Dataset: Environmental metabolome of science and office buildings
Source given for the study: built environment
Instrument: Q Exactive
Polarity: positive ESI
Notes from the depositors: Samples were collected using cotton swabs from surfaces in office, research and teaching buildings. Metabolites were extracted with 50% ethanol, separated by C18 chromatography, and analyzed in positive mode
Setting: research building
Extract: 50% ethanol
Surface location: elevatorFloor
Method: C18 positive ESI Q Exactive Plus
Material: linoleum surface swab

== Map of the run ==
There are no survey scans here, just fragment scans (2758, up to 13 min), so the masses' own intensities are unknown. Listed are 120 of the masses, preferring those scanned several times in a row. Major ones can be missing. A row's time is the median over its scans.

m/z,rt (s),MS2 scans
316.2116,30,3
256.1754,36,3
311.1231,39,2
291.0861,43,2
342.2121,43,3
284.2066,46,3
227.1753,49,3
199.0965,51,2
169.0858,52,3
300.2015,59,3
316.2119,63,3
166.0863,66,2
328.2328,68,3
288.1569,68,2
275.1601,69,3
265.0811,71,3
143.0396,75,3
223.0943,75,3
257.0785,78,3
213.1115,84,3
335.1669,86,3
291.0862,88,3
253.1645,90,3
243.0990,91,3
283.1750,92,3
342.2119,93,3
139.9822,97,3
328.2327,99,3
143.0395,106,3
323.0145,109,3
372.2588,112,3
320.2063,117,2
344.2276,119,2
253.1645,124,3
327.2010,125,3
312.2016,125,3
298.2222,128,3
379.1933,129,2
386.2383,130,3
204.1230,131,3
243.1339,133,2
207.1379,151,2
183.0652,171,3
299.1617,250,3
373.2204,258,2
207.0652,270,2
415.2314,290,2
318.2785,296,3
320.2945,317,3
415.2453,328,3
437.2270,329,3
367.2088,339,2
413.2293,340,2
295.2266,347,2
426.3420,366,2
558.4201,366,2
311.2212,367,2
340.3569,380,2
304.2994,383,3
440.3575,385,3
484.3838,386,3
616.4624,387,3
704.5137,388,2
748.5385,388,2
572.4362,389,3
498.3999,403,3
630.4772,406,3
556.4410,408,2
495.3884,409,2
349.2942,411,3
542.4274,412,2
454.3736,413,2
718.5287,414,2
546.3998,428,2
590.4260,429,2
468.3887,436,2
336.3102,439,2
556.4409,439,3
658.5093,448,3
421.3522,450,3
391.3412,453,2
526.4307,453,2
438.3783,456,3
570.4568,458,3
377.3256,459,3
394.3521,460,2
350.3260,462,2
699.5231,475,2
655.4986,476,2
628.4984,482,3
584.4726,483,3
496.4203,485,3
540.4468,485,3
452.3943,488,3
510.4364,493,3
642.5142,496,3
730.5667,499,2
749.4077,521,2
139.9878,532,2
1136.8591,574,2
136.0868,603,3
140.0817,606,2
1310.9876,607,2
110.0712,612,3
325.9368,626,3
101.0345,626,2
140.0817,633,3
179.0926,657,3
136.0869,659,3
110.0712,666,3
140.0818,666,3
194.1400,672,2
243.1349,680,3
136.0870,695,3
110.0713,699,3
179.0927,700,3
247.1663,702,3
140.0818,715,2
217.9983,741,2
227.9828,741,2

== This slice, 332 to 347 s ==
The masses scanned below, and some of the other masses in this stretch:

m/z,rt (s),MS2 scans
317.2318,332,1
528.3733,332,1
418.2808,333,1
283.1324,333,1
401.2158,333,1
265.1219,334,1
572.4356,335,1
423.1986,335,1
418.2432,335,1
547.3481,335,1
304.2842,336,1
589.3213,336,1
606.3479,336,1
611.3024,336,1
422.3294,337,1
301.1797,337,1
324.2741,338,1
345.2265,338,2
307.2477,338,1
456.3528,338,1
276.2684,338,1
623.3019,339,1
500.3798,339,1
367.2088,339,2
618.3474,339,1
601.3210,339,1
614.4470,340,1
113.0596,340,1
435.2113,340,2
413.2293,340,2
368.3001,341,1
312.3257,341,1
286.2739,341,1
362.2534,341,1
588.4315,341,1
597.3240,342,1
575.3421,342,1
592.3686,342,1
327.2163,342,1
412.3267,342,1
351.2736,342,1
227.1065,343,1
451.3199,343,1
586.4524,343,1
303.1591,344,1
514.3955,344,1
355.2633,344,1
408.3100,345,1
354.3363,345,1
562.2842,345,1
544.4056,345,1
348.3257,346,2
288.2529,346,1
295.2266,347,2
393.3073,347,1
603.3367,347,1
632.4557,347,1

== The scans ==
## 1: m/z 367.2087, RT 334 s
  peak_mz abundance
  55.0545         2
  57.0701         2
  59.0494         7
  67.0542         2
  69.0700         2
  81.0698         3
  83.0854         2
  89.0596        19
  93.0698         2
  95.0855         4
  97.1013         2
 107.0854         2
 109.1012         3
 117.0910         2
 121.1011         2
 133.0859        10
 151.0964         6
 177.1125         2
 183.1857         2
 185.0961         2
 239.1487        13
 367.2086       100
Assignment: C18H32NaO6+; most likely C18H32O6 as [M+Na]+. No structure assigned. Confidence 0.75.
Peak assignments:
m/z 55.0545 C4H7+
m/z 57.0701 C4H9+
m/z 59.0494 C3H7O+
m/z 67.0542 C5H7+
m/z 69.0700 C5H9+
m/z 81.0698 C6H9+
m/z 83.0854 C6H11+
m/z 89.0596 C4H9O2+
m/z 93.0698 C7H9+
m/z 95.0855 C7H11+
m/z 97.1013 C7H13+
m/z 107.0854 C8H11+
m/z 109.1012 C8H13+
m/z 117.0910 C6H13O2+
m/z 121.1011 C9H13+
m/z 151.0964 C6H15O4+
m/z 177.1125 C8H17O4+
m/z 185.0961 C13H13O+
m/z 239.1487 C10H23O6+
m/z 367.2086 C18H32NaO6+ precursor

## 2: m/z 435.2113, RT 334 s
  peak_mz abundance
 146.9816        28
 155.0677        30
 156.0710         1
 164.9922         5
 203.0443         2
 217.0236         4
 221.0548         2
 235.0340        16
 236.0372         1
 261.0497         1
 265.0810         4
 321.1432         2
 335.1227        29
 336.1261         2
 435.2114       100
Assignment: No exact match. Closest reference: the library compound, CCCCOCCOP(=O)(OCCOCCCC)OCCOCCC(C)O ([M+Na]+ 437.2275), shifted by -2.0157 (-H2). Formula C18H37O8P, [M+Na]+. Likely change: two fewer hydrogens (one more ring or double bond).
Peak assignments:
m/z 146.9816 C2H5NaO4P+
m/z 155.0677 C6H12NaO3+
m/z 164.9922 C2H7NaO5P+
m/z 203.0443 C6H13NaO4P+
m/z 217.0236 C6H11NaO5P+
m/z 221.0548 C6H15NaO5P+
m/z 235.0340 C6H13NaO6P+
m/z 261.0497 C8H15NaO6P+
m/z 321.1432 C12H27NaO6P+
m/z 335.1227 C12H25NaO7P+
m/z 435.2114 C18H37NaO8P+ precursor

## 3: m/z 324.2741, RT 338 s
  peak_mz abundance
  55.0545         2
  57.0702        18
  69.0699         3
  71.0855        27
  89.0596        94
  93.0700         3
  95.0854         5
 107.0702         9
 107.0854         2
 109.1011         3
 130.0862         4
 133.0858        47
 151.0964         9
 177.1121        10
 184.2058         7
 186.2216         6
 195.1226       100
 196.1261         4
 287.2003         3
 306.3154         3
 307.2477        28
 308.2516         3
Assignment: [M+NH4]+ of C16H34O5; best candidate, uncertain: CCCCCCCCOCCOCCOCCOCCO. Confidence 0.64.
Peak assignments:
m/z 57.0702 C4H9+
m/z 71.0855 C5H11+
m/z 89.0596 C4H9O2+
m/z 95.0854 C7H11+
m/z 107.0702 C4H11O3+
m/z 151.0964 C6H15O4+
m/z 177.1121 C8H17O4+
m/z 186.2216 C12H28N+
m/z 195.1226 C8H19O5+
m/z 307.2477 C16H35O5+
Candidates for C16H34O5 [M+NH4]+, with the chance of each:
64% CCCCCCCCOCCOCCOCCOCCO
36% something else

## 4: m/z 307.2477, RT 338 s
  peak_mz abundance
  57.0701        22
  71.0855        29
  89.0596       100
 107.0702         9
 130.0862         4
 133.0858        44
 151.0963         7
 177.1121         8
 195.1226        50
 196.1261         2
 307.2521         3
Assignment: Comes out with scan 3, and the two masses fit one molecule, C16H34O5, as [M+NH4]+ there and [M+H]+ here. Likely CCCCCCCCOCCOCCOCCOCCO (C16H34O5, [M+H]+). Confidence 0.82.
Peak assignments:
m/z 57.0701 C4H9+ (piece *CCCC)
m/z 71.0855 C5H11+ (piece *CCCCC)
m/z 89.0596 C4H9O2+ (piece *CCOCCO)
m/z 107.0702 C4H11O3+ (piece *OCCOCCO)
m/z 151.0963 C6H15O4+ (piece *OCCOCCOCCO)
m/z 177.1121 C8H17O4+ (piece *CCOCCOCCOCCO)
m/z 195.1226 C8H19O5+ (piece *OCCOCCOCCOCCO)
Candidates for C16H34O5 [M+H]+, with the chance of each:
82% CCCCCCCCOCCOCCOCCOCCO
18% something else

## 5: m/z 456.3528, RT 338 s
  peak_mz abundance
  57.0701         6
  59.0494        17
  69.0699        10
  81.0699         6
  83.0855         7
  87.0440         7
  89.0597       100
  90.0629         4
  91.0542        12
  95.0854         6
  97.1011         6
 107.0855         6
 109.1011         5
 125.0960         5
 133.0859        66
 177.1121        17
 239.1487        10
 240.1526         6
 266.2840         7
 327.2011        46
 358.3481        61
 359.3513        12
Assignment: C22H50NO8+; most likely C22H46O8 as [M+NH4]+. No structure assigned. Confidence 0.90.
Peak assignments:
m/z 57.0701 C4H9+
m/z 59.0494 C3H7O+
m/z 69.0699 C5H9+
m/z 81.0699 C6H9+
m/z 83.0855 C6H11+
m/z 87.0440 C4H7O2+
m/z 89.0597 C4H9O2+
m/z 91.0542 C7H7+
m/z 95.0854 C7H11+
m/z 97.1011 C7H13+
m/z 107.0855 C8H11+
m/z 109.1011 C8H13+
m/z 125.0960 C8H13O+
m/z 177.1121 C8H17O4+
m/z 239.1487 C10H23O6+
m/z 327.2011 C14H31O8+
Candidates for C22H46O8 [M+NH4]+, with the chance of each:
50% CCCCCCCCOCCOCCOCCOCCOCCOCCOCCO
7% CCCCC(CC)COCCOCCOCCOCCOCCOCCOCCO
43% something else

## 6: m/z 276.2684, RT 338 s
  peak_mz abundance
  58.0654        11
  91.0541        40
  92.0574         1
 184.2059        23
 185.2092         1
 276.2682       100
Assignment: The ion is C19H34N+. Confidence 1.00. Likely class: Benzene and substituted derivatives.
Peak assignments:
m/z 58.0654 C3H8N+
m/z 91.0541 C7H7+
m/z 184.2059 C12H26N+
m/z 276.2682 C19H34N+ precursor

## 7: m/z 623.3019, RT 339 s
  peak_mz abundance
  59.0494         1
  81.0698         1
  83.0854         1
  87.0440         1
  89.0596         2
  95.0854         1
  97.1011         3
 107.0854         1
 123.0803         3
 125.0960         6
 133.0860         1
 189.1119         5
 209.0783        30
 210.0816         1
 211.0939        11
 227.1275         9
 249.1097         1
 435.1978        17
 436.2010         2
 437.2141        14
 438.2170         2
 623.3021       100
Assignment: Ion formula probably C30H48NaO12+. Confidence 0.58.
Peak assignments:
m/z 81.0698 C6H9+
m/z 83.0854 C6H11+
m/z 87.0440 C4H7O2+
m/z 89.0596 C4H9O2+
m/z 95.0854 C7H11+
m/z 97.1011 C7H13+
m/z 123.0803 C8H11O+
m/z 125.0960 C8H13O+
m/z 189.1119 C9H17O4+
m/z 209.0783 C9H14NaO4+
m/z 211.0939 C9H16NaO4+
m/z 227.1275 C12H19O4+
m/z 435.1978 C21H32NaO8+
m/z 437.2141 C21H34NaO8+
m/z 623.3021 C30H48NaO12+ precursor

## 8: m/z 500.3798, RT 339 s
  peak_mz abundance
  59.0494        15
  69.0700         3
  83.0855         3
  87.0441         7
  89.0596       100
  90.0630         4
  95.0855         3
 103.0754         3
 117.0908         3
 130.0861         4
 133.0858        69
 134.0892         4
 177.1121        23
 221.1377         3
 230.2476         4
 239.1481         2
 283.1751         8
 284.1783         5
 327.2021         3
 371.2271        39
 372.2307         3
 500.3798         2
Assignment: [M+NH4]+ of C24H50O9; best candidate, uncertain: CCCCCCCCOCCOCCOCCOCCOCCOCCOCCOCCO. Confidence 0.61.
Peak assignments:
m/z 59.0494 C3H7O+
m/z 87.0441 C4H7O2+
m/z 89.0596 C4H9O2+
m/z 177.1121 C8H17O4+
m/z 283.1751 C12H27O7+
m/z 371.2271 C16H35O9+
m/z 500.3798 C24H54NO9+ precursor
Candidates for C24H50O9 [M+NH4]+, with the chance of each:
61% CCCCCCCCOCCOCCOCCOCCOCCOCCOCCOCCO
39% something else

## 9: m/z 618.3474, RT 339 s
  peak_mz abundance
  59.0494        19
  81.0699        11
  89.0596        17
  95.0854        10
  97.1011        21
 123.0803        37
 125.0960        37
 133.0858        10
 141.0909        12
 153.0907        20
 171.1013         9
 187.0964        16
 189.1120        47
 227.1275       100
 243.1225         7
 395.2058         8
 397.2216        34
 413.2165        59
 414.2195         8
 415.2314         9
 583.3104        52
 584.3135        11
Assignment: The ion is C30H52NO12+. Another ion of the same compound would help confirm this. Confidence 0.93.
Peak assignments:
m/z 59.0494 C3H7O+
m/z 81.0699 C6H9+
m/z 89.0596 C4H9O2+
m/z 95.0854 C7H11+
m/z 97.1011 C7H13+
m/z 123.0803 C8H11O+
m/z 125.0960 C8H13O+
m/z 141.0909 C8H13O2+
m/z 153.0907 C9H13O2+
m/z 171.1013 C9H15O3+
m/z 187.0964 C9H15O4+
m/z 189.1120 C9H17O4+
m/z 227.1275 C12H19O4+
m/z 243.1225 C12H19O5+
m/z 395.2058 C21H31O7+
m/z 397.2216 C21H33O7+
m/z 413.2165 C21H33O8+
m/z 415.2314 C21H35O8+
m/z 583.3104 C30H47O11+

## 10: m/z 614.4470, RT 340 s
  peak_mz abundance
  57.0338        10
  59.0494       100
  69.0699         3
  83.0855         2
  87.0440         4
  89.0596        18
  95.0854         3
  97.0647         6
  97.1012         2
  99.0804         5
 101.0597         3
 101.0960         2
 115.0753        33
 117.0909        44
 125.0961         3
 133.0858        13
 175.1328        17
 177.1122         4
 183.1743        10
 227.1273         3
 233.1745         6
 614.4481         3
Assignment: C30H64NO11+; most likely C30H60O11 as [M+NH4]+. No structure assigned. Confidence 0.92. Likely class: Organooxygen compounds.
Peak assignments:
m/z 57.0338 C3H5O+
m/z 59.0494 C3H7O+
m/z 87.0440 C4H7O2+
m/z 89.0596 C4H9O2+
m/z 97.0647 C6H9O+
m/z 99.0804 C6H11O+
m/z 115.0753 C6H11O2+
m/z 117.0909 C6H13O2+
m/z 175.1328 C9H19O3+
m/z 183.1743 C12H23O+
m/z 233.1745 C12H25O4+
m/z 614.4481 C30H64NO11+ precursor
Candidates for C30H60O11 [M+NH4]+, with the chance of each:
16% CC(O)COC(C)COC(C)COC(C)COC(C)COC(C)COC(C)COC(C)COC(C)COCC1CO1 (in silico)
6% CC(CO)OCC(C)OCC(C)OCC(C)OCC(C)OCC(C)OCC(C)OCC(C)OCC(C)OCC1CO1 (in silico)
78% something else

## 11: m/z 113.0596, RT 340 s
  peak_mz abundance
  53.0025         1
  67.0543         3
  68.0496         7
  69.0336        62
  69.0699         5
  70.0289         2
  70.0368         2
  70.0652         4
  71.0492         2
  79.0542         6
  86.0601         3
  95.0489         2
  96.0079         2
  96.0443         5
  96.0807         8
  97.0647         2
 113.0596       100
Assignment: The ion is C6H9O2+. Confidence 1.00.
Peak assignments:
m/z 67.0543 C5H7+
m/z 69.0336 C4H5O+
m/z 69.0699 C5H9+
m/z 113.0596 C6H9O2+ precursor
Candidates for C6H10O3 [M+H-H2O]+, with the chance of each:
39% (Hydroxyethyl)methacrylate, C=C(C)C(=O)OCCO
61% something else

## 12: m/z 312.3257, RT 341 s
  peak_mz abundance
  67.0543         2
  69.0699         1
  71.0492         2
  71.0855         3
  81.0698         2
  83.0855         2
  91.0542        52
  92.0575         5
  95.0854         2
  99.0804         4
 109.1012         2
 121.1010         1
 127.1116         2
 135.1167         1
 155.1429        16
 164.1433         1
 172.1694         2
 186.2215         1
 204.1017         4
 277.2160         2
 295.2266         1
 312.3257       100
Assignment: The ion is C20H42NO+. A better scan would help confirm this.

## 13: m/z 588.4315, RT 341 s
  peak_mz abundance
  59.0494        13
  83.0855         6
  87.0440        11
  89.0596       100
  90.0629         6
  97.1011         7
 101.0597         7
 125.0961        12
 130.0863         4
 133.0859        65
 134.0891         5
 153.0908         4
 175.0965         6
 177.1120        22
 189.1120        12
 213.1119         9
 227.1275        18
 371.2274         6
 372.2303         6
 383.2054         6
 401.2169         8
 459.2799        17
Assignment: C28H62NO11+; most likely C28H58O11 as [M+NH4]+. No structure assigned. Confidence 0.96. Likely class: Organooxygen compounds.
Peak assignments:
m/z 59.0494 C3H7O+
m/z 83.0855 C6H11+
m/z 87.0440 C4H7O2+
m/z 89.0596 C4H9O2+
m/z 97.1011 C7H13+
m/z 101.0597 C5H9O2+
m/z 125.0961 C8H13O+
m/z 153.0908 C9H13O2+
m/z 175.0965 C8H15O4+
m/z 177.1120 C8H17O4+
m/z 189.1120 C9H17O4+
m/z 213.1119 C11H17O4+
m/z 227.1275 C12H19O4+
m/z 371.2274 C16H35O9+
m/z 459.2799 C20H43O11+
Candidates for C28H58O11 [M+NH4]+, with the chance of each:
44% CCCCCCCCOCCOCCOCCOCCOCCOCCOCCOCCOCCOCCO
56% something else

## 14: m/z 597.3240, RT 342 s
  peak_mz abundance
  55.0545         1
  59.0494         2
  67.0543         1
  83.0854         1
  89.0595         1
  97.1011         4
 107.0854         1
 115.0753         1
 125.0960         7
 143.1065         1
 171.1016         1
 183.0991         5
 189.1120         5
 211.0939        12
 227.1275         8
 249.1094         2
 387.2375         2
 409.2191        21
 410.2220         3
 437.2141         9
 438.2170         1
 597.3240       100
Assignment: Ion formula probably C29H50NaO11+.
Peak assignments:
m/z 55.0545 C4H7+
m/z 59.0494 C3H7O+
m/z 83.0854 C6H11+
m/z 89.0595 C4H9O2+
m/z 97.1011 C7H13+
m/z 107.0854 C8H11+
m/z 115.0753 C6H11O2+
m/z 125.0960 C8H13O+
m/z 171.1016 C9H15O3+
m/z 183.0991 C8H16NaO3+
m/z 189.1120 C9H17O4+
m/z 211.0939 C9H16NaO4+
m/z 227.1275 C12H19O4+
m/z 249.1094 C12H18NaO4+
m/z 387.2375 C20H35O7+
m/z 409.2191 C20H34NaO7+
m/z 437.2141 C21H34NaO8+
m/z 597.3240 C29H50NaO11+ precursor

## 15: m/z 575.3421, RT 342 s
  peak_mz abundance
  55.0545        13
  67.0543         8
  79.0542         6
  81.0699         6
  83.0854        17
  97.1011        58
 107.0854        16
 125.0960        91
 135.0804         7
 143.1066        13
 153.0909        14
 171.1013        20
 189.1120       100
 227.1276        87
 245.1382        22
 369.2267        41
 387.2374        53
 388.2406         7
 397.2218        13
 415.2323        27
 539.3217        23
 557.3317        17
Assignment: Ion formula probably C29H51O11+.
Peak assignments:
m/z 55.0545 C4H7+
m/z 67.0543 C5H7+
m/z 79.0542 C6H7+
m/z 81.0699 C6H9+
m/z 83.0854 C6H11+
m/z 97.1011 C7H13+
m/z 107.0854 C8H11+
m/z 125.0960 C8H13O+
m/z 135.0804 C9H11O+
m/z 143.1066 C8H15O2+
m/z 153.0909 C9H13O2+
m/z 171.1013 C9H15O3+
m/z 189.1120 C9H17O4+
m/z 227.1276 C12H19O4+
m/z 245.1382 C12H21O5+
m/z 369.2267 C20H33O6+
m/z 387.2374 C20H35O7+
m/z 397.2218 C21H33O7+
m/z 415.2323 C21H35O8+
m/z 539.3217 C29H47O9+
m/z 557.3317 C29H49O10+

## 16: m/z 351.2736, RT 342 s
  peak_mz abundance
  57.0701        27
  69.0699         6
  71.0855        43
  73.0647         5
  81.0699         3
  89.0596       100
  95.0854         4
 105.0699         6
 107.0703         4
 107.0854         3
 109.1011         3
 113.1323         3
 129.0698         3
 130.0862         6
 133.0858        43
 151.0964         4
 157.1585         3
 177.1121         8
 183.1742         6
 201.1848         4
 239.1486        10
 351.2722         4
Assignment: C18H39O6+; most likely C18H38O6 as [M+H]+. No structure assigned. Confidence 0.95.
Peak assignments:
m/z 57.0701 C4H9+
m/z 69.0699 C5H9+
m/z 71.0855 C5H11+
m/z 73.0647 C4H9O+
m/z 89.0596 C4H9O2+
m/z 105.0699 C8H9+
m/z 177.1121 C8H17O4+
m/z 183.1742 C12H23O+
m/z 201.1848 C12H25O2+
m/z 239.1486 C10H23O6+
m/z 351.2722 C18H39O6+ precursor
Candidates for C18H38O6 [M+H]+, with the chance of each:
50% 3,6,9,12,15-Pentaoxatricosan-1-ol, CCCCCCCCOCCOCCOCCOCCOCCO
4% CCCCCC(CC)OCCOCCOCCOCCOCCO
46% something else

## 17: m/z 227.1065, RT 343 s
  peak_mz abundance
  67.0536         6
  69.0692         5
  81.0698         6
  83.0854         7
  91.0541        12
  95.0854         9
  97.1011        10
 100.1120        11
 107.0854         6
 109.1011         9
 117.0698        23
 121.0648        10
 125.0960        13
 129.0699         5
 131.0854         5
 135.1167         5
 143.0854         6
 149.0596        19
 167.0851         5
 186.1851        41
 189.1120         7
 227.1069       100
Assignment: The ion is C15H15O2+. May be an in-source fragment. Confidence 1.00.
Peak assignments:
m/z 67.0536 C5H7+
m/z 69.0692 C5H9+
m/z 81.0698 C6H9+
m/z 91.0541 C7H7+
m/z 95.0854 C7H11+
m/z 107.0854 C8H11+
m/z 117.0698 C9H9+
m/z 121.0648 C8H9O+
m/z 129.0699 C10H9+
m/z 131.0854 C10H11+
m/z 143.0854 C11H11+
m/z 149.0596 C9H9O2+
m/z 167.0851 C13H11+
m/z 227.1069 C15H15O2+ precursor

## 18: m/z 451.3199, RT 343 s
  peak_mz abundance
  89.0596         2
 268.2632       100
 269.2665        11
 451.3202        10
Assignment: C22H47N2O5S+; most likely C22H46N2O5S as [M+H]+. No structure assigned. Confidence 0.79.
Peak assignments:
m/z 268.2632 C17H34NO+
m/z 451.3202 C22H47N2O5S+ precursor
Candidates for C22H46N2O5S [M+H]+, with the chance of each:
49% CCCCCCCCCCCCCC(=O)NCCC[N+](C)(C)CC(O)CS(=O)(=O)[O-]
51% something else

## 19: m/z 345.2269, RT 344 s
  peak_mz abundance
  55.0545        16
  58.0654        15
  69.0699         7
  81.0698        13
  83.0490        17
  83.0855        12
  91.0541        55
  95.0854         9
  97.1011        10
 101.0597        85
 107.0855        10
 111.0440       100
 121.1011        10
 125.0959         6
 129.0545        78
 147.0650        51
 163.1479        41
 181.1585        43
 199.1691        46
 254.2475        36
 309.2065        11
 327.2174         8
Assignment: Appears at about the same time as scan 1, and the two masses fit one molecule, C18H32O6, as [M+Na]+ there and [M+H]+ here. That would make the ion C18H33O6+.
Peak assignments:
m/z 55.0545 C4H7+
m/z 69.0699 C5H9+
m/z 81.0698 C6H9+
m/z 83.0490 C5H7O+
m/z 83.0855 C6H11+
m/z 91.0541 C7H7+
m/z 95.0854 C7H11+
m/z 97.1011 C7H13+
m/z 101.0597 C5H9O2+
m/z 107.0855 C8H11+
m/z 111.0440 C6H7O2+
m/z 121.1011 C9H13+
m/z 125.0959 C8H13O+
m/z 129.0545 C6H9O3+
m/z 147.0650 C6H11O4+
m/z 163.1479 C12H19+
m/z 181.1585 C12H21O+
m/z 199.1691 C12H23O2+
m/z 309.2065 C18H29O4+
m/z 327.2174 C18H31O5+
Candidates for C18H32O6 [M+H]+, with the chance of each:
12% O=C(O)CCCCCCCCCCCOC(=O)CCCCC(=O)O (in silico)
88% something else

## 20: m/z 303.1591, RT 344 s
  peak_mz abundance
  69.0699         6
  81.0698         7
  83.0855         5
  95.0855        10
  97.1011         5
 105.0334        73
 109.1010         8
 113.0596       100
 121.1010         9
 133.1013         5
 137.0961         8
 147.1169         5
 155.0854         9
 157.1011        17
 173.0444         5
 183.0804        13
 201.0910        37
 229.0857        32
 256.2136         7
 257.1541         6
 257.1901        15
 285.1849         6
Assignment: The ion is C18H23O4+. Confidence 1.00.
Peak assignments:
m/z 69.0699 C5H9+
m/z 81.0698 C6H9+
m/z 83.0855 C6H11+
m/z 95.0855 C7H11+
m/z 97.1011 C7H13+
m/z 105.0334 C7H5O+
m/z 109.1010 C8H13+
m/z 113.0596 C6H9O2+
m/z 121.1010 C9H13+
m/z 137.0961 C9H13O+
m/z 147.1169 C11H15+
m/z 155.0854 C12H11+
m/z 157.1011 C12H13+
m/z 183.0804 C13H11O+
m/z 201.0910 C13H13O2+
m/z 229.0857 C14H13O3+
m/z 257.1541 C17H21O2+

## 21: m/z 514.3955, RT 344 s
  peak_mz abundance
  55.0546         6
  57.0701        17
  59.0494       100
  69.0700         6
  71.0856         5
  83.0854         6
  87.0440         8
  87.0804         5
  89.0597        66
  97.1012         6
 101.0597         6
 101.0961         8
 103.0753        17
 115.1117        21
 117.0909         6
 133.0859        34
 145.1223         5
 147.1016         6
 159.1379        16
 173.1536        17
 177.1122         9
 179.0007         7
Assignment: Ion formula probably C25H56NO9+. Confidence 0.58.
Peak assignments:
m/z 55.0546 C4H7+
m/z 57.0701 C4H9+
m/z 59.0494 C3H7O+
m/z 69.0700 C5H9+
m/z 71.0856 C5H11+
m/z 83.0854 C6H11+
m/z 87.0440 C4H7O2+
m/z 87.0804 C5H11O+
m/z 89.0597 C4H9O2+
m/z 97.1012 C7H13+
m/z 101.0597 C5H9O2+
m/z 101.0961 C6H13O+
m/z 103.0753 C5H11O2+
m/z 115.1117 C7H15O+
m/z 117.0909 C6H13O2+
m/z 145.1223 C8H17O2+
m/z 147.1016 C7H15O3+
m/z 159.1379 C9H19O2+
m/z 173.1536 C10H21O2+
m/z 177.1122 C8H17O4+

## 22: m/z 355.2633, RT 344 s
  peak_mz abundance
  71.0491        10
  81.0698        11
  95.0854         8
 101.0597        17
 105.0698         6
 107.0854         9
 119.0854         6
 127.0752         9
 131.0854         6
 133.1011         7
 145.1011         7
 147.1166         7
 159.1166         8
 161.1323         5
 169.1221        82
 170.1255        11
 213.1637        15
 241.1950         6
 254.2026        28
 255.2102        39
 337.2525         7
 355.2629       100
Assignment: The ion is C24H35O2+. May be an in-source fragment. Confidence 0.92.
Peak assignments:
m/z 71.0491 C4H7O+
m/z 81.0698 C6H9+
m/z 95.0854 C7H11+
m/z 101.0597 C5H9O2+
m/z 105.0698 C8H9+
m/z 107.0854 C8H11+
m/z 119.0854 C9H11+
m/z 127.0752 C7H11O2+
m/z 131.0854 C10H11+
m/z 145.1011 C11H13+
m/z 147.1166 C11H15+
m/z 159.1166 C12H15+
m/z 161.1323 C12H17+
m/z 169.1221 C10H17O2+
m/z 213.1637 C16H21+
m/z 241.1950 C18H25+
m/z 254.2026 C19H26+•
m/z 255.2102 C19H27+
m/z 337.2525 C24H33O+
m/z 355.2629 C24H35O2+ precursor

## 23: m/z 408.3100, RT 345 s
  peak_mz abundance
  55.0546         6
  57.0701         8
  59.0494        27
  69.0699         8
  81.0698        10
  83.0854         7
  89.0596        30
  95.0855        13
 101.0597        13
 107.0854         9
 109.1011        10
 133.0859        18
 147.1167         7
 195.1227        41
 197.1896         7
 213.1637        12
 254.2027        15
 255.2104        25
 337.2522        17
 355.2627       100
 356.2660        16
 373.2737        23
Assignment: [M+NH4]+ of C24H38O4; best candidate, uncertain: Apocholic acid, CC(CCC(=O)O)C1CCC2=C3CCC4CC(O)CCC4(C)C3CC(O)C21C. Confidence 0.56.
Peak assignments:
m/z 55.0546 C4H7+
m/z 57.0701 C4H9+
m/z 59.0494 C3H7O+
m/z 69.0699 C5H9+
m/z 81.0698 C6H9+
m/z 83.0854 C6H11+
m/z 95.0855 C7H11+
m/z 101.0597 C5H9O2+
m/z 107.0854 C8H11+
m/z 109.1011 C8H13+
m/z 147.1167 C11H15+
m/z 197.1896 C13H25O+
m/z 213.1637 C16H21+
m/z 337.2522 C24H33O+
m/z 355.2627 C24H35O2+
m/z 373.2737 C24H37O3+
Candidates for C24H38O4 [M+NH4]+, with the chance of each:
56% Apocholic acid, CC(CCC(=O)O)C1CCC2=C3CCC4CC(O)CCC4(C)C3CC(O)C21C
13% CC(CCC(=O)O)=C1CCC2C3C(O)CC4CC(O)CCC4(C)C3CCC12C
4% CC(CCC(=O)O)C1C2CCC3C4C(O)CC5CC(O)CCC5(C)C4CCC321
27% something else

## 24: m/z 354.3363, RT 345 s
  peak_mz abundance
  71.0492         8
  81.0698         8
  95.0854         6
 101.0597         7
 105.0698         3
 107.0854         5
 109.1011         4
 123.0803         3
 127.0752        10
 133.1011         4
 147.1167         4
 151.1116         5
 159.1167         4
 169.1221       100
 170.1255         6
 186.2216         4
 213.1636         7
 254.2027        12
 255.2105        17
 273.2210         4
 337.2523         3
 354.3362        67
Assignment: Ion formula probably C22H44NO2+. Confidence 0.77.
Peak assignments:
m/z 71.0492 C4H7O+
m/z 81.0698 C6H9+
m/z 95.0854 C7H11+
m/z 101.0597 C5H9O2+
m/z 107.0854 C8H11+
m/z 109.1011 C8H13+
m/z 127.0752 C7H11O2+
m/z 147.1167 C11H15+
m/z 151.1116 C10H15O+
m/z 169.1221 C10H17O2+
m/z 186.2216 C12H28N+
m/z 354.3362 C22H44NO2+ precursor

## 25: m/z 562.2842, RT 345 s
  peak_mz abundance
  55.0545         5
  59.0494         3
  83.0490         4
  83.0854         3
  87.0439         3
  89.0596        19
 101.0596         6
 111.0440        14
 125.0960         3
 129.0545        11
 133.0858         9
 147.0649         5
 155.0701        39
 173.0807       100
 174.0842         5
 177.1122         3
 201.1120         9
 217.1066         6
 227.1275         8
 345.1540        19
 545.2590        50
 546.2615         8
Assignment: C26H44NO12+; most likely C26H40O12 as [M+NH4]+. No structure assigned. Confidence 0.76.
Peak assignments:
m/z 55.0545 C4H7+
m/z 89.0596 C4H9O2+
m/z 101.0596 C5H9O2+
m/z 111.0440 C6H7O2+
m/z 129.0545 C6H9O3+
m/z 147.0649 C6H11O4+
m/z 155.0701 C8H11O3+
m/z 173.0807 C8H13O4+
m/z 201.1120 C10H17O4+
m/z 217.1066 C10H17O5+
m/z 227.1275 C12H19O4+
m/z 345.1540 C16H25O8+
m/z 545.2590 C26H41O12+

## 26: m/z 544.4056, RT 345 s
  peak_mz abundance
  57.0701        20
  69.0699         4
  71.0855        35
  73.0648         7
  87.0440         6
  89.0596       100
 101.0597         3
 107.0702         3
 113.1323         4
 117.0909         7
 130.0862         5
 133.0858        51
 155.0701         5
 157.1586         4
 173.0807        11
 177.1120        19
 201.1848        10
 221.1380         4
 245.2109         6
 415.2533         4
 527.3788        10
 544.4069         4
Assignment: [M+NH4]+ of C26H54O10; best candidate, uncertain: CCCCCCCCOCCOCCOCCOCCOCCOCCOCCOCCOCCO. Confidence 0.57.
Peak assignments:
m/z 57.0701 C4H9+
m/z 71.0855 C5H11+
m/z 73.0648 C4H9O+
m/z 87.0440 C4H7O2+
m/z 89.0596 C4H9O2+
m/z 117.0909 C6H13O2+
m/z 155.0701 C8H11O3+
m/z 157.1586 C10H21O+
m/z 173.0807 C8H13O4+
m/z 177.1120 C8H17O4+
m/z 201.1848 C12H25O2+
m/z 245.2109 C14H29O3+
m/z 527.3788 C26H55O10+
m/z 544.4069 C26H58NO10+ precursor
Candidates for C26H54O10 [M+NH4]+, with the chance of each:
57% CCCCCCCCOCCOCCOCCOCCOCCOCCOCCOCCOCCO
7% CCCCC(CC)COCCOCCOCCOCCOCCOCCOCCOCCOCCO
36% something else

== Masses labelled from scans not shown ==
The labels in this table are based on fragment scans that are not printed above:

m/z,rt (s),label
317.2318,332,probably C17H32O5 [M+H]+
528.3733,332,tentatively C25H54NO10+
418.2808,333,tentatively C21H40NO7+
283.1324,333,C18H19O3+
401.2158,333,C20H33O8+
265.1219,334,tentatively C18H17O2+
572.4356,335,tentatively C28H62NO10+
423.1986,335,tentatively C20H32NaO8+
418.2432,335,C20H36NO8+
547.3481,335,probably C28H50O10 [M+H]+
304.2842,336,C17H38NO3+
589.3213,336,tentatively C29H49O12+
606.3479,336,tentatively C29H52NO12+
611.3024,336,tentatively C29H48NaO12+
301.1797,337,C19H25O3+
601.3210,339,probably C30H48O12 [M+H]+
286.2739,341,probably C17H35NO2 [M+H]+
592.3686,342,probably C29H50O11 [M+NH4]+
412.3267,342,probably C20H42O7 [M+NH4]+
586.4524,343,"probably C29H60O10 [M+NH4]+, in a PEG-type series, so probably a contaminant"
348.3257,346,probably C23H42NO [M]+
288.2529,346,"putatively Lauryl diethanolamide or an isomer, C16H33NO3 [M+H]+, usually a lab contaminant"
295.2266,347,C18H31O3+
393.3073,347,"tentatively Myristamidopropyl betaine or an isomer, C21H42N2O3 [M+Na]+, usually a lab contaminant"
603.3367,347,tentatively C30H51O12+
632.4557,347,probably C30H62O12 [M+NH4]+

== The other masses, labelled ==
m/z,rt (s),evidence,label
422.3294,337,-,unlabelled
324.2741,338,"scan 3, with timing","probably [M+NH4]+ of the molecule that gives 307.2477 (likely CCCCCCCCOCCOCCOCCOCCO), usually a lab contaminant"
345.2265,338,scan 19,probably C18H32O6 [M+H]+
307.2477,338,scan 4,"likely CCCCCCCCOCCOCCOCCOCCO, C16H34O5 [M+H]+, usually a lab contaminant"
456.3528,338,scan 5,probably C22H46O8 [M+NH4]+
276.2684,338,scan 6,C19H34N+
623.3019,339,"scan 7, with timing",probably [M+Na]+ of the molecule that gives 601.3210 (C30H48O12)
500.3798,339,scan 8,"tentatively CCCCCCCCOCCOCCOCCOCCOCCOCCOCCOCCO, C24H50O9 [M+NH4]+, usually a lab contaminant"
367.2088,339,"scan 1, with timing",probably [M+Na]+ of the molecule that gives 345.2265 (C18H32O6)
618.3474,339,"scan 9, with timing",probably [M+NH4]+ of the molecule that gives 601.3210 (C30H48O12)
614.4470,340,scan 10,probably C30H60O11 [M+NH4]+
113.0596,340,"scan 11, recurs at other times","C6H9O2+ (perhaps background, or a peak's tail)"
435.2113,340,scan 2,probably C18H37O8P [M+Na]+
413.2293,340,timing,probably [M+H]+ of the molecule that gives 435.2113 (C18H37O8P)
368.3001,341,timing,probably [M+NH4]+ of the molecule that gives 351.2736 (C18H38O6)
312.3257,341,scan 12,probably C20H42NO+
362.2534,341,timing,probably [M+NH4]+ of the molecule that gives 345.2265 (C18H32O6)
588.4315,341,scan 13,probably C28H58O11 [M+NH4]+
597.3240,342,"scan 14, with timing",probably [M+Na]+ of the molecule that gives 592.3686 (C29H50O11)
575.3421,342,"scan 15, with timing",probably [M+H]+ of the molecule that gives 592.3686 (C29H50O11)
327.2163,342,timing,probably [M+H-H2O]+ of the molecule that gives 345.2265 (C18H32O6)
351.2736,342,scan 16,probably C18H38O6 [M+H]+
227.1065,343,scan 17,C15H15O2+
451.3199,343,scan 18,probably C22H46N2O5S [M+H]+
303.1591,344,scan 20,C18H23O4+
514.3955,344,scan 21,"tentatively C25H56NO9+, in a PEG-type series, so probably a contaminant"
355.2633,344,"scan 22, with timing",probably [M+H-2H2O]+ of the molecule that gives 408.3100 (tentatively Apocholic acid)
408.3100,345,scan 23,"tentatively Apocholic acid, C24H38O4 [M+NH4]+"
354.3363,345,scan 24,tentatively C22H44NO2+
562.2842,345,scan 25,probably C26H40O12 [M+NH4]+
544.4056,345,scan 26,"tentatively CCCCCCCCOCCOCCOCCOCCOCCOCCOCCOCCOCCO, C26H54O10 [M+NH4]+, usually a lab contaminant"

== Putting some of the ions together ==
- At 338 s, 4 masses probably come from one molecule, C18H32O6: 345.2265 [M+H]+, 367.2088 [M+Na]+, 362.2534 [M+NH4]+ and 327.2163 [M+H-H2O]+.
- At 338 s, 2 masses probably come from one molecule, likely CCCCCCCCOCCOCCOCCOCCO (C16H34O5), usually a lab contaminant: 307.2477 [M+H]+ and 324.2741 [M+NH4]+.
- At 339 s, 3 masses probably come from one molecule, C30H48O12: 601.3210 [M+H]+, 623.3019 [M+Na]+ and 618.3474 [M+NH4]+.
- At 340 s, 2 masses probably come from one molecule, C18H37O8P: 435.2113 [M+Na]+ and 413.2293 [M+H]+.
- At 342 s, 3 masses probably come from one molecule, C29H50O11: 592.3686 [M+NH4]+, 575.3421 [M+H]+ and 597.3240 [M+Na]+.
- At 342 s, 2 masses probably come from one molecule, C18H38O6: 351.2736 [M+H]+ and 368.3001 [M+NH4]+.
- At 345 s, 2 masses probably come from one molecule, tentatively Apocholic acid (C24H38O4): 408.3100 [M+NH4]+ and 355.2633 [M+H-2H2O]+.